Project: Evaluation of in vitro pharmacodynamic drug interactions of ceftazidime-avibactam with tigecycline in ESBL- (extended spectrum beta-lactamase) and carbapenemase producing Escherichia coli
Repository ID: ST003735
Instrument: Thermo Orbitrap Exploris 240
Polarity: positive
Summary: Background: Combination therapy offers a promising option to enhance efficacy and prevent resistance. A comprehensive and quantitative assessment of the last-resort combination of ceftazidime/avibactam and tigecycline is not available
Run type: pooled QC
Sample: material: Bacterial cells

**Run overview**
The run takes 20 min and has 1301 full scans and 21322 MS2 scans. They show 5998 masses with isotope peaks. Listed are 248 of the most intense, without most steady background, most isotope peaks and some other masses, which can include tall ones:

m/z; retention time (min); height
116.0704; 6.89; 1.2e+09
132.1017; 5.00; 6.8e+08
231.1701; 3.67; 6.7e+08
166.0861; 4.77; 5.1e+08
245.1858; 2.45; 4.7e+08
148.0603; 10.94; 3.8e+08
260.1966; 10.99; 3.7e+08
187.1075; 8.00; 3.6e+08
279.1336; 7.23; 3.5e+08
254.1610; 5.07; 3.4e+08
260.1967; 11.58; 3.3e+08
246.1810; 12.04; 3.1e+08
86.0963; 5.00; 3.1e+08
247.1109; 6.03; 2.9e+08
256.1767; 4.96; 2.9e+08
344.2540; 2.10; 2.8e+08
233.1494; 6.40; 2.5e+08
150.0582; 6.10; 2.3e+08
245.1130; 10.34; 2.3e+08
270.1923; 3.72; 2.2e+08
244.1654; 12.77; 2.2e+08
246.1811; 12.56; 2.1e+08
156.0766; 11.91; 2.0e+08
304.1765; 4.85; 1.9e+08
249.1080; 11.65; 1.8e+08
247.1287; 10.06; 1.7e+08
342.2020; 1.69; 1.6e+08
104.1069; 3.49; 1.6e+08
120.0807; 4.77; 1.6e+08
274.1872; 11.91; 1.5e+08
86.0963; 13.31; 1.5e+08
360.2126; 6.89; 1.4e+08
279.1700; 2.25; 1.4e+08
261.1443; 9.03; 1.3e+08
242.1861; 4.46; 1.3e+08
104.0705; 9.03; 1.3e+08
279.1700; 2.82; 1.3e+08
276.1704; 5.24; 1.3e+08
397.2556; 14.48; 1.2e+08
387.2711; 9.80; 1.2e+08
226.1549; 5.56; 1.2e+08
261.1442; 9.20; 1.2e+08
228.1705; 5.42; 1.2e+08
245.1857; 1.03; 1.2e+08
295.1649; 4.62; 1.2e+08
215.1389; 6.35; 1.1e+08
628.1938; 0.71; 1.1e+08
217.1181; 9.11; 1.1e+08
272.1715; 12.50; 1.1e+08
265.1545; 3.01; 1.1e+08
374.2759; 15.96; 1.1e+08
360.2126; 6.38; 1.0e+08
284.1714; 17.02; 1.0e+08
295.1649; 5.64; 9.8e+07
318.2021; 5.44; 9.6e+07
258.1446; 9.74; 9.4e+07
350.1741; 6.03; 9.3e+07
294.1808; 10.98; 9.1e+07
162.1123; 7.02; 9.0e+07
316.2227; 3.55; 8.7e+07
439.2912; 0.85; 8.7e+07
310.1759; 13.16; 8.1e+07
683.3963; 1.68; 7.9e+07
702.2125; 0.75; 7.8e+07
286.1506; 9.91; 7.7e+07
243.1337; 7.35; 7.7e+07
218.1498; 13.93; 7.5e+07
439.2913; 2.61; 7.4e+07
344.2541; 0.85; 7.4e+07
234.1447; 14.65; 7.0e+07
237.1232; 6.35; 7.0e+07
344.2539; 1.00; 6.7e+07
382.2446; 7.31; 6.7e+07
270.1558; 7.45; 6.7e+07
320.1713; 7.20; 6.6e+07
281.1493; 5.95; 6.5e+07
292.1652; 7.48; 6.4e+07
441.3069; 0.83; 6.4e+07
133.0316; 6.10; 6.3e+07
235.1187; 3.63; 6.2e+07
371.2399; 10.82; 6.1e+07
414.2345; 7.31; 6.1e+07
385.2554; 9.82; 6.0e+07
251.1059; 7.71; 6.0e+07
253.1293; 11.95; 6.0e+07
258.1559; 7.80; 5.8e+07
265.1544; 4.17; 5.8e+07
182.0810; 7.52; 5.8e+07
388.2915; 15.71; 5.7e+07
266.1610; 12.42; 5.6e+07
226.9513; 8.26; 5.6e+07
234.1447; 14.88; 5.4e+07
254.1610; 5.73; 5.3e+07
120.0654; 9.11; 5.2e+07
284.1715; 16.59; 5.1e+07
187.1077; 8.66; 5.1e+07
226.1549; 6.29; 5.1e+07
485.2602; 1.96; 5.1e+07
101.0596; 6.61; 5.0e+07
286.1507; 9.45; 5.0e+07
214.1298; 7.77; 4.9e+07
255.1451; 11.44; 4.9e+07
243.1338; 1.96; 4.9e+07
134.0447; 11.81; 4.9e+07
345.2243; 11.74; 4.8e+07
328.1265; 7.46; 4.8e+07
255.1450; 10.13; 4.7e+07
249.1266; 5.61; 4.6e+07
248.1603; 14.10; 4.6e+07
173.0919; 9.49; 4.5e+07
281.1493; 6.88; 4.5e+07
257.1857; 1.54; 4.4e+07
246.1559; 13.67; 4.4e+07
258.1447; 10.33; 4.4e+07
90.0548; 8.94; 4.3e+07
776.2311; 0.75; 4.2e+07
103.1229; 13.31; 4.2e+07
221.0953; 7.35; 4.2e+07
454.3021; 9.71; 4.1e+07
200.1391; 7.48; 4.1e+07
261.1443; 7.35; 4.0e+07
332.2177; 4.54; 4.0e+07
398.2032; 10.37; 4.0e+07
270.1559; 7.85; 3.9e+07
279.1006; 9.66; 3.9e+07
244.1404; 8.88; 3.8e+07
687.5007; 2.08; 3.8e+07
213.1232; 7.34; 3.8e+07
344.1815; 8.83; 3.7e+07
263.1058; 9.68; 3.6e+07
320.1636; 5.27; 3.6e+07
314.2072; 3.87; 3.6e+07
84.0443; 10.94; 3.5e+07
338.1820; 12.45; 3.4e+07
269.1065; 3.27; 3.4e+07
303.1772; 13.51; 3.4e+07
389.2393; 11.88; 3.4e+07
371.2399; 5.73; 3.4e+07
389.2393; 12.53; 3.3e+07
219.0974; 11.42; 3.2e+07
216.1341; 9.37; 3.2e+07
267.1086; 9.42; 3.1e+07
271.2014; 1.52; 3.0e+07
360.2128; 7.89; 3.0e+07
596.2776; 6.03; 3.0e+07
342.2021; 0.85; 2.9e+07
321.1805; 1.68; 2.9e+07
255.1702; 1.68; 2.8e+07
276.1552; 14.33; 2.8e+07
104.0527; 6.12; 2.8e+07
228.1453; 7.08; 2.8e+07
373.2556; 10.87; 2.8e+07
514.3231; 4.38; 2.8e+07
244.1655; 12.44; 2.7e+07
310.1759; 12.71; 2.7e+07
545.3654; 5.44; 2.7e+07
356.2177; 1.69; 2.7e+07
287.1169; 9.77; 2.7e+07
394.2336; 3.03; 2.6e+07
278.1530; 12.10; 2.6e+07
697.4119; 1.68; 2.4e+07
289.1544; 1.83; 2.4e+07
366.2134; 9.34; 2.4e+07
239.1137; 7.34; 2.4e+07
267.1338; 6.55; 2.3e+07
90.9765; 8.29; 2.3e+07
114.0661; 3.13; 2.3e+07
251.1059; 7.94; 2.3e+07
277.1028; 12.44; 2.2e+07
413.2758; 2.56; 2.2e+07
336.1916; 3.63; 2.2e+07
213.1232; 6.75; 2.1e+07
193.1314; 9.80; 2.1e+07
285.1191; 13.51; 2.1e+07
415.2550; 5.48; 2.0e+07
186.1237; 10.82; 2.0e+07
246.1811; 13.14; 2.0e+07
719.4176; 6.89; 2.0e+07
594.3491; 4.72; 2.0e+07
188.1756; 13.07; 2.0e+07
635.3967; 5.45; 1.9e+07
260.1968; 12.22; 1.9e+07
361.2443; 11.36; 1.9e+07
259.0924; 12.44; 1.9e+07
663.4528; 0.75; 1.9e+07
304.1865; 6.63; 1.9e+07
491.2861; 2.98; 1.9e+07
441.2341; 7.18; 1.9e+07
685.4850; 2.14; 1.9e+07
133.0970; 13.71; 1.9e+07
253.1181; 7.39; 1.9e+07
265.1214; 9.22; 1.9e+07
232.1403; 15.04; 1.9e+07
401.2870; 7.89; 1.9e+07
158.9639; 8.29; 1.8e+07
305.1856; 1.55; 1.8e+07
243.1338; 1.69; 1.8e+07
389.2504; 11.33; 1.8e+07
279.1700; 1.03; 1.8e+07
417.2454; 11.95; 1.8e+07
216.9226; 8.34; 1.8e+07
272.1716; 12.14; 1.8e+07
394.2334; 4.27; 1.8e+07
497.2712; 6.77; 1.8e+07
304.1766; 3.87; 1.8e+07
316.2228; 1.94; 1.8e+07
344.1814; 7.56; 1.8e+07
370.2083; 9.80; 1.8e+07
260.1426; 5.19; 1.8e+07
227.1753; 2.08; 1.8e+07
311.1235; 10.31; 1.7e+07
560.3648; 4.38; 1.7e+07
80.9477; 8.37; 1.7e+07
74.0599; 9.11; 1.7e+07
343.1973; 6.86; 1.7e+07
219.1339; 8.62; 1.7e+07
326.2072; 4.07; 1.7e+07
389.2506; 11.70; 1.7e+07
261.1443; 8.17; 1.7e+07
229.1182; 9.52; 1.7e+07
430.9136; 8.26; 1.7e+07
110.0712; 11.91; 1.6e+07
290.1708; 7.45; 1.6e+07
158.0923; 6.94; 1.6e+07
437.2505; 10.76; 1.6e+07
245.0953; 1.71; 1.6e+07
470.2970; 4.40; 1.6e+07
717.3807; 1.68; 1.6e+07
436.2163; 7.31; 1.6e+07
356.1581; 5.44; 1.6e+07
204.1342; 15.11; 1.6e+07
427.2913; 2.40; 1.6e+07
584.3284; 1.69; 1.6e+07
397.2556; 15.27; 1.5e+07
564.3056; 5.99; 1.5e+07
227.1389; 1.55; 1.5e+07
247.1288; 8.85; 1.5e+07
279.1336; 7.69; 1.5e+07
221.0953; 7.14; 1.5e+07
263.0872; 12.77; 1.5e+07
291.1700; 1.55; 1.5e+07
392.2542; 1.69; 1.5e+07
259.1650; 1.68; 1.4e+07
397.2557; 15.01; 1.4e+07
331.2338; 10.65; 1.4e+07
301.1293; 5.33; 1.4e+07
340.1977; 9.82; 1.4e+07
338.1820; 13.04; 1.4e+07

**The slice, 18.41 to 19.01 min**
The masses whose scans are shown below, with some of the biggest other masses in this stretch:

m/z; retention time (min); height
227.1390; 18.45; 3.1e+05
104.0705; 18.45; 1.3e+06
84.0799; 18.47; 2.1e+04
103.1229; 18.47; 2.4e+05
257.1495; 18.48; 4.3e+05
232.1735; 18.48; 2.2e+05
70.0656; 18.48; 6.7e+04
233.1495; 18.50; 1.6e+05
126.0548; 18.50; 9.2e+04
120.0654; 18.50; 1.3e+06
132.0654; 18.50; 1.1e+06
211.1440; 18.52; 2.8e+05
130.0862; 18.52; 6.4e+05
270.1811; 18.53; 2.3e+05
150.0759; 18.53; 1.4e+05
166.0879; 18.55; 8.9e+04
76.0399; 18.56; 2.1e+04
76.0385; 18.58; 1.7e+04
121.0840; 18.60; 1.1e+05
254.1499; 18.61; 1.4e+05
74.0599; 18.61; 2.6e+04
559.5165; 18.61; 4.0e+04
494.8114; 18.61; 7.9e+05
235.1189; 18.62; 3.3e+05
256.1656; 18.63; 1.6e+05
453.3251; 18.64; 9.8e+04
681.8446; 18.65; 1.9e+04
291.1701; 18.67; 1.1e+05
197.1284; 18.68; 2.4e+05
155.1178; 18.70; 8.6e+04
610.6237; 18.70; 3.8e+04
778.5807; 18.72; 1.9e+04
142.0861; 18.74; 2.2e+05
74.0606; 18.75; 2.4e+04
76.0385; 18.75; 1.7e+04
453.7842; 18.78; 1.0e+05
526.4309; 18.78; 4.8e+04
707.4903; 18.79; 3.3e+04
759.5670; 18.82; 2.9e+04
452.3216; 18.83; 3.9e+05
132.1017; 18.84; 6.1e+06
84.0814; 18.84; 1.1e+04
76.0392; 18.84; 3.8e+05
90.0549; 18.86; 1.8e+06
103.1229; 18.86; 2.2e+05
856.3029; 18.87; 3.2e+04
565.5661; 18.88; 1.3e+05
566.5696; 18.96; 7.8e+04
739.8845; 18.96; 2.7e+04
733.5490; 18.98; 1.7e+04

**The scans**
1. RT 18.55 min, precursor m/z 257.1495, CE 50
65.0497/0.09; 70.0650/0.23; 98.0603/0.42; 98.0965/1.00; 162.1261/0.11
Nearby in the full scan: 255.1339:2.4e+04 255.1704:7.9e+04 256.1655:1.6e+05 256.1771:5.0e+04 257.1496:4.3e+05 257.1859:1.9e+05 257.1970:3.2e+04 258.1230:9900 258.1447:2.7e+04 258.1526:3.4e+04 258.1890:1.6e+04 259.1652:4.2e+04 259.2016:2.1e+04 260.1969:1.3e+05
Likely formula C12H20N2O4 ([M+H]+, ion C12H21N2O4+).
Candidates for C12H20N2O4 [M+H]+, with the chance of each:
  CCC(C)C(NC(=O)CN1CCCC1=O)C(=O)O (10%)
  CC(C)CC(NC(=O)C1CCCN1C=O)C(=O)O (in silico) (6%)
  CCC(C)C(NC(=O)C1CCCN1C=O)C(=O)O (in silico) (5%)
  CC(C)CC(NC(=O)CN1CCCC1=O)C(=O)O (3%)
  other (76%)
Fragment ions:
  98.0965 C6H12N+
  98.0603 C5H8NO+
  70.0650 C4H8N+

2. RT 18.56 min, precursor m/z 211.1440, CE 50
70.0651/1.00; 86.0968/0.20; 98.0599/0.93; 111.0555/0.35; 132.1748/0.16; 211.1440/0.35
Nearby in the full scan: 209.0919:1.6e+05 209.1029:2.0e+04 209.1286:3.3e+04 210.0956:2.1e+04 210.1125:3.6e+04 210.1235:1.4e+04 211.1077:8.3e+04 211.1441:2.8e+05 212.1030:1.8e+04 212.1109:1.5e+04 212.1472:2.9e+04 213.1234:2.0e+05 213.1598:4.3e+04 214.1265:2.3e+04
Likely formula C11H18N2O2 ([M+H]+, ion C11H19N2O2+). Likely class: Carboxylic acids and derivatives.
Candidates for C11H18N2O2 [M+H]+, with the chance of each:
  Cyclo(proline-leucine), CC(C)CC1NC(=O)C2CCCN2C1=O (14%)
  other (86%)
Fragment ions:
  211.1440 precursor
  111.0555 C5H7N2O+
  98.0599 C5H8NO+
  86.0968 C5H12N+
  70.0651 C4H8N+

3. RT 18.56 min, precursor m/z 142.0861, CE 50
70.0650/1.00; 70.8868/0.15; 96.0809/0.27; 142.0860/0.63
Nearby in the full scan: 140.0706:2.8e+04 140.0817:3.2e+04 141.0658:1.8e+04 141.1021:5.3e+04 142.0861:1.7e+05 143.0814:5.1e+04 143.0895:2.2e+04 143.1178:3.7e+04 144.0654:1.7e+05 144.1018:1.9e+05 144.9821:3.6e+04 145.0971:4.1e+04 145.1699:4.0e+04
Likely formula C7H11NO2 ([M+H]+, ion C7H12NO2+).
Fragment ions:
  142.0860 precursor
  96.0809 C6H10N+ (CH2O2 lost)
  70.0650 C4H8N+ (C3H4O2 lost)

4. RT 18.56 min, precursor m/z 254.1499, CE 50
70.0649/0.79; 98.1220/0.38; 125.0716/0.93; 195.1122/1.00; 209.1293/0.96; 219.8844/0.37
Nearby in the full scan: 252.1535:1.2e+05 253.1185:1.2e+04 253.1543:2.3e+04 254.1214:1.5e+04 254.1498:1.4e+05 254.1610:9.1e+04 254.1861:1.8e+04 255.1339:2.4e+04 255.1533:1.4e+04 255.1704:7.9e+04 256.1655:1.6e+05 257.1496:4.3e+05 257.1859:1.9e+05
Best ion formula, uncertain: C12H20N3O3+.
Fragment ions:
  209.1293 C11H17N2O2+ (CH3NO lost)
  195.1122 C10H15N2O2+ (C2H5NO lost)
  125.0716 C6H9N2O+
  70.0649 C4H8N+

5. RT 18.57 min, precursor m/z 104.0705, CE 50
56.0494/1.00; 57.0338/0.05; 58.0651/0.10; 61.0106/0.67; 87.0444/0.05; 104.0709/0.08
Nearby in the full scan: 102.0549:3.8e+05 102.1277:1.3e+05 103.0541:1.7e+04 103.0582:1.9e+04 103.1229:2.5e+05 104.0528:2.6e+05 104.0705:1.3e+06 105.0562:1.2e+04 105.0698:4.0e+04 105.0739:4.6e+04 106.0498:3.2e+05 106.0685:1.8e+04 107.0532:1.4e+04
Likely formula C4H9NO2 ([M+H]+, ion C4H10NO2+).
Candidates for C4H9NO2 [M+H]+, with the chance of each:
  (3-aminooxetan-3-yl)methanol, NC1(CO)COC1 (11%)
  other (89%)
Fragment ions:
  104.0709 precursor
  87.0444 C4H7O2+ (NH3 lost)
  58.0651 C3H8N+ (CH2O2 lost)
  57.0338 C3H5O+ (CH5NO lost)
  56.0494 C3H6N+ (CH4O2 lost)

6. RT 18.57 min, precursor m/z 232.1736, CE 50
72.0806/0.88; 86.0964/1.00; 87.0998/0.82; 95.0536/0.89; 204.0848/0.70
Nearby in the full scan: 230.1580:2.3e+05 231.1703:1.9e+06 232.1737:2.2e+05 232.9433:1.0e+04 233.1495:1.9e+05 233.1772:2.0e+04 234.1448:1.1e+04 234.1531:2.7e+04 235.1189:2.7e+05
Composition C11H23N2O3+; not identified further. What was isolated is the M+1 isotope of that ion.

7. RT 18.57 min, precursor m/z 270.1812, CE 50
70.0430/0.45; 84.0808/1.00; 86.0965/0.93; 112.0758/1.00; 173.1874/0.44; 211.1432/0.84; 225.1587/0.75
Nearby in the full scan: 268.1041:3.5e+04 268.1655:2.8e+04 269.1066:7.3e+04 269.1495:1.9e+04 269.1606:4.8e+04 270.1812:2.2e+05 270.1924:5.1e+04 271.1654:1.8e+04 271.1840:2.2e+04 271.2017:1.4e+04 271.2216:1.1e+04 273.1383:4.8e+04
Best ion formula, uncertain: C13H24N3O3+.
Fragment ions:
  225.1587 C12H21N2O2+ (CH3NO lost)
  211.1432 C11H19N2O2+ (C2H5NO lost)
  112.0758 C6H10NO+
  86.0965 C5H12N+
  84.0808 C5H10N+

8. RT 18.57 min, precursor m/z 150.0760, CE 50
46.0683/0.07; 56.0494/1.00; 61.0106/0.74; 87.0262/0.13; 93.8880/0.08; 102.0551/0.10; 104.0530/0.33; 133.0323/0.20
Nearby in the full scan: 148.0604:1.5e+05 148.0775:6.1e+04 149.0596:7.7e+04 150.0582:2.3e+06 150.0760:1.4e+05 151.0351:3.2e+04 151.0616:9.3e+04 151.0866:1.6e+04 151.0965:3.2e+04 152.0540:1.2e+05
Likely formula C5H11NO4 ([M+H]+, ion C5H12NO4+). Some main peaks are unassigned, so the spectrum may be mixed. The spectrum may be mixed.

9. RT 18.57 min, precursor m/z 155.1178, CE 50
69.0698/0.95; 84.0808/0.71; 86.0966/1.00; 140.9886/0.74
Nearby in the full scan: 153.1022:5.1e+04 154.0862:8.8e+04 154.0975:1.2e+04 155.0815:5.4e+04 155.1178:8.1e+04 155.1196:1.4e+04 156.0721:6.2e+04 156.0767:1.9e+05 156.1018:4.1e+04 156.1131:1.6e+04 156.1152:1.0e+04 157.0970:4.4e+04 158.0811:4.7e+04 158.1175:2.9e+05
Likely formula C8H14N2O ([M+H]+, ion C8H15N2O+).
Fragment ions:
  86.0966 C5H12N+ (C3H3NO lost)
  84.0808 C5H10N+ (C3H5NO lost)
  69.0698 C5H9+ (C3H6N2O lost)

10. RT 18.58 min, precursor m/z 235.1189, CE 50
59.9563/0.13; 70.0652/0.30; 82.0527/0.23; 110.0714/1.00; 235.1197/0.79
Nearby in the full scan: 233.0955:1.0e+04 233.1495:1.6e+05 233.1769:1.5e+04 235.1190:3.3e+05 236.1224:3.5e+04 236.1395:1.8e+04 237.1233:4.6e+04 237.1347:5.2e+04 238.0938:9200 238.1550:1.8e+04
Tentatively Cyclo(his-pro), O=C1C(Cc2cnc[nH]2)N=C(O)C2CCCN12 (C11H14N4O2, [M+H]+).
Candidates for C11H14N4O2 [M+H]+, with the chance of each:
  Cyclo(his-pro), O=C1C(Cc2cnc[nH]2)N=C(O)C2CCCN12 (61%)
  other (39%)
Fragment ions:
  235.1197 precursor
  110.0714 C5H8N3+
  70.0652 C4H8N+

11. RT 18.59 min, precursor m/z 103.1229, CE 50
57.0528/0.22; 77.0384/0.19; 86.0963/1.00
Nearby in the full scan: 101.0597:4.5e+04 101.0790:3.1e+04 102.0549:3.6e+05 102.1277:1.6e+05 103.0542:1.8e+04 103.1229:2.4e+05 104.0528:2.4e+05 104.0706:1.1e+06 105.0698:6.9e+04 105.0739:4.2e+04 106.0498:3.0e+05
Likely Cadaverine, NCCCCCN (C5H14N2, [M+H]+). Likely class: Organonitrogen compounds.
Candidates for C5H14N2 [M+H]+, with the chance of each:
  Cadaverine, NCCCCCN (84%)
  other (16%)
Fragment ions:
  86.0963 C5H12N+ (NH3 lost)

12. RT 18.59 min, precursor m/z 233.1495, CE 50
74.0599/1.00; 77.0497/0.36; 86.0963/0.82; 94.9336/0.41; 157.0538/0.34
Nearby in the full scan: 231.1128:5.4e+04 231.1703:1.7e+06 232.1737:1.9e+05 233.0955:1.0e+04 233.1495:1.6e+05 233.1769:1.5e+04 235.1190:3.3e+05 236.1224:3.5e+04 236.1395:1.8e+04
Likely formula C10H20N2O4 ([M+H]+, ion C10H21N2O4+).
Fragment ions:
  86.0963 C5H12N+
  74.0599 C3H8NO+

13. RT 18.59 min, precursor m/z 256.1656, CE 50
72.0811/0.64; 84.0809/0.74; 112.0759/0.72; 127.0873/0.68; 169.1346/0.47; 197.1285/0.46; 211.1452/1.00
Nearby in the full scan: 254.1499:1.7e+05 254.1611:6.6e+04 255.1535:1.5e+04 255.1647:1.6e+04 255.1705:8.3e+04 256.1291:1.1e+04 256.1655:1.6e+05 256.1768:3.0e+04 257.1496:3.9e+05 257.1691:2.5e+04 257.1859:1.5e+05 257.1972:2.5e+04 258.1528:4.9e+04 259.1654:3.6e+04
Composition C12H22N3O3+; not identified further.
Fragment ions:
  197.1285 C10H17N2O2+ (C2H5NO lost)
  127.0873 C6H11N2O+
  112.0759 C6H10NO+
  84.0809 C5H10N+
  72.0811 C4H10N+

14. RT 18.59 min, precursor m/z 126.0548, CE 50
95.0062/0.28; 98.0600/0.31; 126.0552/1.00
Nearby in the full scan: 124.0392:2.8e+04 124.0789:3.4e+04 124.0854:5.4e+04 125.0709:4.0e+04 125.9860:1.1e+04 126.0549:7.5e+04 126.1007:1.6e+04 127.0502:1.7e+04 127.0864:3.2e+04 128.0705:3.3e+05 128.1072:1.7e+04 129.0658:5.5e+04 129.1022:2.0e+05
Composition C6H8NO2+; not identified further. This scan alone may not settle the call.
Fragment ions:
  126.0552 precursor
  98.0600 C5H8NO+ (CO lost)

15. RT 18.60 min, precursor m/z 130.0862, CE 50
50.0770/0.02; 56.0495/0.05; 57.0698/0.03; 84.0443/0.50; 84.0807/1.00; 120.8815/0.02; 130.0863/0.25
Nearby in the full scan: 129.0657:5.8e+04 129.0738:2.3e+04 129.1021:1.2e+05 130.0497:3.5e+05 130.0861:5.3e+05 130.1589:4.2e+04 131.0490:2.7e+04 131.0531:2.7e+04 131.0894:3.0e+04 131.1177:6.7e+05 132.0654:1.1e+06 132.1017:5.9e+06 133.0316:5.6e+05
Tentatively Pipecolic acid, O=C(O)C1CCCCN1 (C6H11NO2, [M+H]+).
Candidates for C6H11NO2 [M+H]+, with the chance of each:
  Pipecolic acid, O=C(O)C1CCCCN1 (70%)
  other (30%)
Fragment ions:
  130.0863 precursor
  84.0807 C5H10N+ (CH2O2 lost)
  84.0443 C4H6NO+ (C2H6O lost)
  56.0495 C3H6N+ (C3H6O2 lost)

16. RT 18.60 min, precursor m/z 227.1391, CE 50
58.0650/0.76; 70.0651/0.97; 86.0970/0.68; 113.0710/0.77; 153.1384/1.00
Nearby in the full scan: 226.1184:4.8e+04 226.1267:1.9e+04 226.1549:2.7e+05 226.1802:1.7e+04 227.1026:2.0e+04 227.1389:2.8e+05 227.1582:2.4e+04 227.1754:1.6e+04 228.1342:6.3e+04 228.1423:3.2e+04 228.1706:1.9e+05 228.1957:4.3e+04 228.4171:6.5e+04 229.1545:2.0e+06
Best ion formula, uncertain: C11H19N2O3+.
Fragment ions:
  153.1384 C9H17N2+ (C2H2O3 lost)
  113.0710 C5H9N2O+
  86.0970 C5H12N+
  70.0651 C4H8N+
  58.0650 C3H8N+

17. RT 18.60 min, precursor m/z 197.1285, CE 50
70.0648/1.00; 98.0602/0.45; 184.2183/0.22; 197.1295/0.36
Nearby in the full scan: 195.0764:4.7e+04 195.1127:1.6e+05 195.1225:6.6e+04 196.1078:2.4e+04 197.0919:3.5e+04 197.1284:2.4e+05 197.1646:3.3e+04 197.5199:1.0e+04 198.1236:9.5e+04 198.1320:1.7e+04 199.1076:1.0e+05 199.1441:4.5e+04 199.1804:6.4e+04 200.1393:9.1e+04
Likely formula C10H16N2O2 ([M+H]+, ion C10H17N2O2+).
Fragment ions:
  197.1295 precursor
  98.0602 C5H8NO+ (C5H9NO lost)
  70.0648 C4H8N+

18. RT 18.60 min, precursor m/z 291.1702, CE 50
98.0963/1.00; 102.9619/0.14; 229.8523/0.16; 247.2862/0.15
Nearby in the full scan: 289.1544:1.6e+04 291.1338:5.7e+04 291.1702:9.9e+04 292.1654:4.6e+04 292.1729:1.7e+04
Likely formula C16H22N2O3 ([M+H]+, ion C16H23N2O3+).
Candidates for C16H22N2O3 [M+H]+, with the chance of each:
  ethyl piperidinoacetylaminobenzoate, CCOC(=O)c1ccc(NC(=O)CN2CCCCC2)cc1 (41%)
  other (59%)
Fragment ions:
  98.0963 C6H12N+

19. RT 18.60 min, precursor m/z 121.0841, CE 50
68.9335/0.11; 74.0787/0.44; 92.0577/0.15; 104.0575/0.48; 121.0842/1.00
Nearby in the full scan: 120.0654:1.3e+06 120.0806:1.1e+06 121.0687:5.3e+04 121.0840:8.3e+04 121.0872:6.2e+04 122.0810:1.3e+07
Composition C8H10N+; not identified further. What was isolated is the M+1 isotope of that ion. The spectrum may be mixed.

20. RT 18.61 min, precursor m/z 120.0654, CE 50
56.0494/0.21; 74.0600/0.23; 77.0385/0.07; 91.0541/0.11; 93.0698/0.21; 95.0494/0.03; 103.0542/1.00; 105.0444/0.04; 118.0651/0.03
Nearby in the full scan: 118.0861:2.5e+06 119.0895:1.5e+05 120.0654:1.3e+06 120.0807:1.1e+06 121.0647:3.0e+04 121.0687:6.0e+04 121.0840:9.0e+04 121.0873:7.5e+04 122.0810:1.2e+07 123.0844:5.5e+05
Composition C4H10NO3+; not identified further.

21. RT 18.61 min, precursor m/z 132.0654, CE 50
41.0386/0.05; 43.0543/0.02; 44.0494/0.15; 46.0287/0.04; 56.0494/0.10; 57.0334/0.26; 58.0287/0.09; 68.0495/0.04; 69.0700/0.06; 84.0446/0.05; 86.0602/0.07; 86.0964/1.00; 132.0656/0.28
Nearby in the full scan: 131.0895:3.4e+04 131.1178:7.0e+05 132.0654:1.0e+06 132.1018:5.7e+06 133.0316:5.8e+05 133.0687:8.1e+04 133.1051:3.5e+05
Composition C5H10NO3+; not identified further. Some main peaks are unassigned, so the spectrum may be mixed. The spectrum may be mixed.

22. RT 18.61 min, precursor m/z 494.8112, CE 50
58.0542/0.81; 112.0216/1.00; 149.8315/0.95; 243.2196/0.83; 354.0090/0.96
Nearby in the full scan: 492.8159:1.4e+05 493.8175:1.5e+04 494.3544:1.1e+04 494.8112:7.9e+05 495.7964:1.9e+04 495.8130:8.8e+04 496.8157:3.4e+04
Likely inorganic or metal-containing ion. This scan alone may not settle the call.

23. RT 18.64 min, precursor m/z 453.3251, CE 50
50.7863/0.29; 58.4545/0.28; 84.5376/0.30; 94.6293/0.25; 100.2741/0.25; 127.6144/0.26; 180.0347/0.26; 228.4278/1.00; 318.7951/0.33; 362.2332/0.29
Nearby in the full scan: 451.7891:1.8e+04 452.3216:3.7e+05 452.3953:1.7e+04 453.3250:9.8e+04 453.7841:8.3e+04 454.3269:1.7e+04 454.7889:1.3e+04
Best ion formula, uncertain: C22H46NO8+. What was isolated is the M+1 isotope of that ion.

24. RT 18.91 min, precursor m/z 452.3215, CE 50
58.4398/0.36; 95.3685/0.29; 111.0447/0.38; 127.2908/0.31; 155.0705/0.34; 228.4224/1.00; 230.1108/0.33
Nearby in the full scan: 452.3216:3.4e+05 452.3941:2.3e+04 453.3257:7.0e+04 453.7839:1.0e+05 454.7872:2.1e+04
Likely formula C22H42O8 ([M+NH4]+, ion C22H46NO8+). Some main peaks are unassigned, so the spectrum may be mixed.

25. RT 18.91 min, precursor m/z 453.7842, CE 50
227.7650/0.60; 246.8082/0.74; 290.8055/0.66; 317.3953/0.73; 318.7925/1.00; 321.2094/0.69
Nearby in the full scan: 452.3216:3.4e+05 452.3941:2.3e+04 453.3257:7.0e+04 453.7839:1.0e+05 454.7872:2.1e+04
Likely inorganic or metal-containing ion.

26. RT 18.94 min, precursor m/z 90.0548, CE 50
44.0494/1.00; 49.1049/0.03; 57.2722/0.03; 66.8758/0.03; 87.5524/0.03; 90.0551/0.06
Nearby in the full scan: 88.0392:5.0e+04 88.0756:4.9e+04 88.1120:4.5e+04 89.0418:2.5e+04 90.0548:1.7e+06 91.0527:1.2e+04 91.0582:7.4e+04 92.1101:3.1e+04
Composition C3H8NO2+; not identified further. This scan alone may not settle the call.
Candidates for C3H7NO2 [M+H]+, with the chance of each:
  Alanine, CC(N)C(=O)O (23%)
  Sarcosine, CNCC(=O)O (3%)
  beta-Alanine, NCCC(=O)O (3%)
  other (71%)
Fragment ions:
  90.0551 precursor
  44.0494 C2H6N+ (CH2O2 lost)

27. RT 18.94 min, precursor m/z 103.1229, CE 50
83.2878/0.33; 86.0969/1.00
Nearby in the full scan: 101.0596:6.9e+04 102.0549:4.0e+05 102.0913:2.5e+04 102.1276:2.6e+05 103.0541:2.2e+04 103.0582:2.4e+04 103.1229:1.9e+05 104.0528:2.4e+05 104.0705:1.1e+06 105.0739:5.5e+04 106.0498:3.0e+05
Likely formula C5H14N2 ([M+H]+, ion C5H15N2+). This scan alone may not settle the call.
Fragment ions:
  86.0969 C5H12N+ (NH3 lost)

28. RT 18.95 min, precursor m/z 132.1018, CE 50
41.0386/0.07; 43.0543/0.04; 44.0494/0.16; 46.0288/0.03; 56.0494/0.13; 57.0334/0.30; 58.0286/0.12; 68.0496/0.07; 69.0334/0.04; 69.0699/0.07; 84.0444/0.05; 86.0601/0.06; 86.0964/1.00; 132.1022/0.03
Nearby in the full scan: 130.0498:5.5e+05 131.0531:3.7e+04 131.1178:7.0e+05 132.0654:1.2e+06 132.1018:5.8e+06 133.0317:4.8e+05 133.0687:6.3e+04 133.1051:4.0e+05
Likely Leucine, CC(C)CC(N)C(=O)O or a close isomer (C6H13NO2, [M+H]+). Likely class: Carboxylic acids and derivatives.
Fragment ions:
  132.1022 precursor
  86.0964 C5H12N+ (CH2O2 lost)
  86.0601 C4H8NO+ (C2H6O lost)
  84.0444 C4H6NO+
  69.0699 C5H9+ (CH5NO2 lost)
  69.0334 C4H5O+
  68.0496 C4H6N+
  58.0286 C2H4NO+ (C4H10O lost)
  57.0334 C3H5O+ (C3H9NO lost)
  56.0494 C3H6N+ (C3H8O2 lost)
  44.0494 C2H6N+ (C4H8O2 lost)
  41.0386 C3H5+ (C3H9NO2 lost)

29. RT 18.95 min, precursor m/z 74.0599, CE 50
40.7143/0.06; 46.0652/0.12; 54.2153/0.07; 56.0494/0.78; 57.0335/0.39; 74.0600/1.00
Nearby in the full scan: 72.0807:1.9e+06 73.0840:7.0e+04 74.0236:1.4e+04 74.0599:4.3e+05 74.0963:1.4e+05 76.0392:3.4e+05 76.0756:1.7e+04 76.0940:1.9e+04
Likely formula C3H7NO ([M+H]+, ion C3H8NO+).
Candidates for C3H7NO [M+H]+, with the chance of each:
  Aminoacetone, CC(=O)CN (39%)
  Propanamide, CCC(N)=O (9%)
  2-aminoprop-2-en-1-ol, C=C(N)CO (3%)
  other (49%)
Fragment ions:
  74.0600 precursor
  57.0335 C3H5O+ (NH3 lost)
  56.0494 C3H6N+ (H2O lost)
  46.0652 C2H8N+ (CO lost)

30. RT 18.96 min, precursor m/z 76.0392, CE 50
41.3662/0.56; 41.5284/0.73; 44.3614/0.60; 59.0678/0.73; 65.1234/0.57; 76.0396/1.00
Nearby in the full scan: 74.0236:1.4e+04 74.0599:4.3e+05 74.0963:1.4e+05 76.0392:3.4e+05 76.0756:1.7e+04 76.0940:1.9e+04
Best ion formula, uncertain: C2H6NO2+. This scan alone may not settle the call. Some main peaks are unassigned, so the spectrum may be mixed.

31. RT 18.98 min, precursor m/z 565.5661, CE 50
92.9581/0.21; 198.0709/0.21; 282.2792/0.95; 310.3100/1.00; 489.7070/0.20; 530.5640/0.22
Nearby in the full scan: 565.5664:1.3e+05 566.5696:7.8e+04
Best ion formula, uncertain: C36H73N2O2+.
Candidates for C36H72N2O2 [M+H]+, with the chance of each:
  N-[2-(hexadecanoylamino)ethyl]octadecanamide, CCCCCCCCCCCCCCCCCC(=O)NCCNC(=O)CCCCCCCCCCCCCCC (20%)
  other (80%)
Fragment ions:
  310.3100 C20H40NO+
  282.2792 C18H36NO+

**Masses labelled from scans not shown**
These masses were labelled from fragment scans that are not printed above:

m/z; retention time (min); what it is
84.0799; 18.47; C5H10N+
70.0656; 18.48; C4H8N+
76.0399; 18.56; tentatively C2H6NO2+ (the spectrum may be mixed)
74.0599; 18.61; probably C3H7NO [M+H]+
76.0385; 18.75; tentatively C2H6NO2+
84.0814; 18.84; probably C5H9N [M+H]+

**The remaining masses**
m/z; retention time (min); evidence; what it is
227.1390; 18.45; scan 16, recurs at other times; tentatively C11H19N2O3+ (perhaps background, or a peak's tail)
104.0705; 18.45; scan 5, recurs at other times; probably C4H9NO2 [M+H]+ (perhaps background, or a peak's tail)
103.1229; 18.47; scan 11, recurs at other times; likely Cadaverine, C5H14N2 [M+H]+ (perhaps background, or a peak's tail)
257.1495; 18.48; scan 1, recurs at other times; probably C12H20N2O4 [M+H]+ (perhaps background, or a peak's tail)
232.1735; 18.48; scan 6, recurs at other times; perhaps an isotope peak of C11H23N2O3+ (perhaps background, or a peak's tail)
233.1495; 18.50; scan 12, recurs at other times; probably C10H20N2O4 [M+H]+ (perhaps background, or a peak's tail)
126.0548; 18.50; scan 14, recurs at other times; probably C6H8NO2+ (perhaps background, or a peak's tail)
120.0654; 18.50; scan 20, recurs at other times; probably C4H10NO3+ (perhaps background, or a peak's tail)
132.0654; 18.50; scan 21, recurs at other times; probably C5H10NO3+ (the spectrum may be mixed) (perhaps background, or a peak's tail)
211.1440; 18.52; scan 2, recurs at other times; probably C11H18N2O2 [M+H]+ (perhaps background, or a peak's tail)
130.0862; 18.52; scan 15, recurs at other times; tentatively Pipecolic acid, C6H11NO2 [M+H]+ (perhaps background, or a peak's tail)
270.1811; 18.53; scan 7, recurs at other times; tentatively C13H24N3O3+ (perhaps background, or a peak's tail)
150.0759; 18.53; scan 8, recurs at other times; probably C5H11NO4 [M+H]+ (the spectrum may be mixed) (perhaps background, or a peak's tail)
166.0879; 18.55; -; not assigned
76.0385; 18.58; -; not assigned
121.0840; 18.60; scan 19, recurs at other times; perhaps an isotope peak of C8H10N+ (perhaps background, or a peak's tail)
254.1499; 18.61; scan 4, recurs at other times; tentatively C12H20N3O3+ (perhaps background, or a peak's tail)
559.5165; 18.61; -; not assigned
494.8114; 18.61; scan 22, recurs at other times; probably an inorganic or metal-containing ion (perhaps background, or a peak's tail)
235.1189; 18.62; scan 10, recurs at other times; tentatively Cyclo(his-pro), C11H14N4O2 [M+H]+ (perhaps background, or a peak's tail)
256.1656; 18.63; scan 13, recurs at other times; C12H22N3O3+ (perhaps background, or a peak's tail)
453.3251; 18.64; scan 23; perhaps an isotope peak of C22H46NO8+
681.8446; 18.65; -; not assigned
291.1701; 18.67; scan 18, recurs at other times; probably C16H22N2O3 [M+H]+ (perhaps background, or a peak's tail)
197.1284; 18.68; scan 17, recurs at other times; probably C10H16N2O2 [M+H]+ (perhaps background, or a peak's tail)
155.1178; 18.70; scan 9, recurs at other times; probably C8H14N2O [M+H]+ (perhaps background, or a peak's tail)
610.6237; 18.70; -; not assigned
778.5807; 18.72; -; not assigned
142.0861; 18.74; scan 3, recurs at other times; probably C7H11NO2 [M+H]+ (perhaps background, or a peak's tail)
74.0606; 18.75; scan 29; probably C3H7NO [M+H]+
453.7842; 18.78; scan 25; probably an inorganic or metal-containing ion
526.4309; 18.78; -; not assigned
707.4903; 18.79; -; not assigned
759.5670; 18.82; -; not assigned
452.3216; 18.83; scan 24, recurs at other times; probably C22H42O8 [M+NH4]+ (the spectrum may be mixed) (perhaps background, or a peak's tail)
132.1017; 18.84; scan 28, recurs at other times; likely Leucine or an isomer, C6H13NO2 [M+H]+ (perhaps background, or a peak's tail)
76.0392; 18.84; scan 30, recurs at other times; tentatively C2H6NO2+ (the spectrum may be mixed) (perhaps background, or a peak's tail)
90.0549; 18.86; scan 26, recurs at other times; probably C3H8NO2+ (perhaps background, or a peak's tail)
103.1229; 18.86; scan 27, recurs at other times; probably C5H14N2 [M+H]+ (perhaps background, or a peak's tail)
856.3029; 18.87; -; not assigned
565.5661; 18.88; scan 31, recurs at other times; tentatively C36H73N2O2+ (perhaps background, or a peak's tail)
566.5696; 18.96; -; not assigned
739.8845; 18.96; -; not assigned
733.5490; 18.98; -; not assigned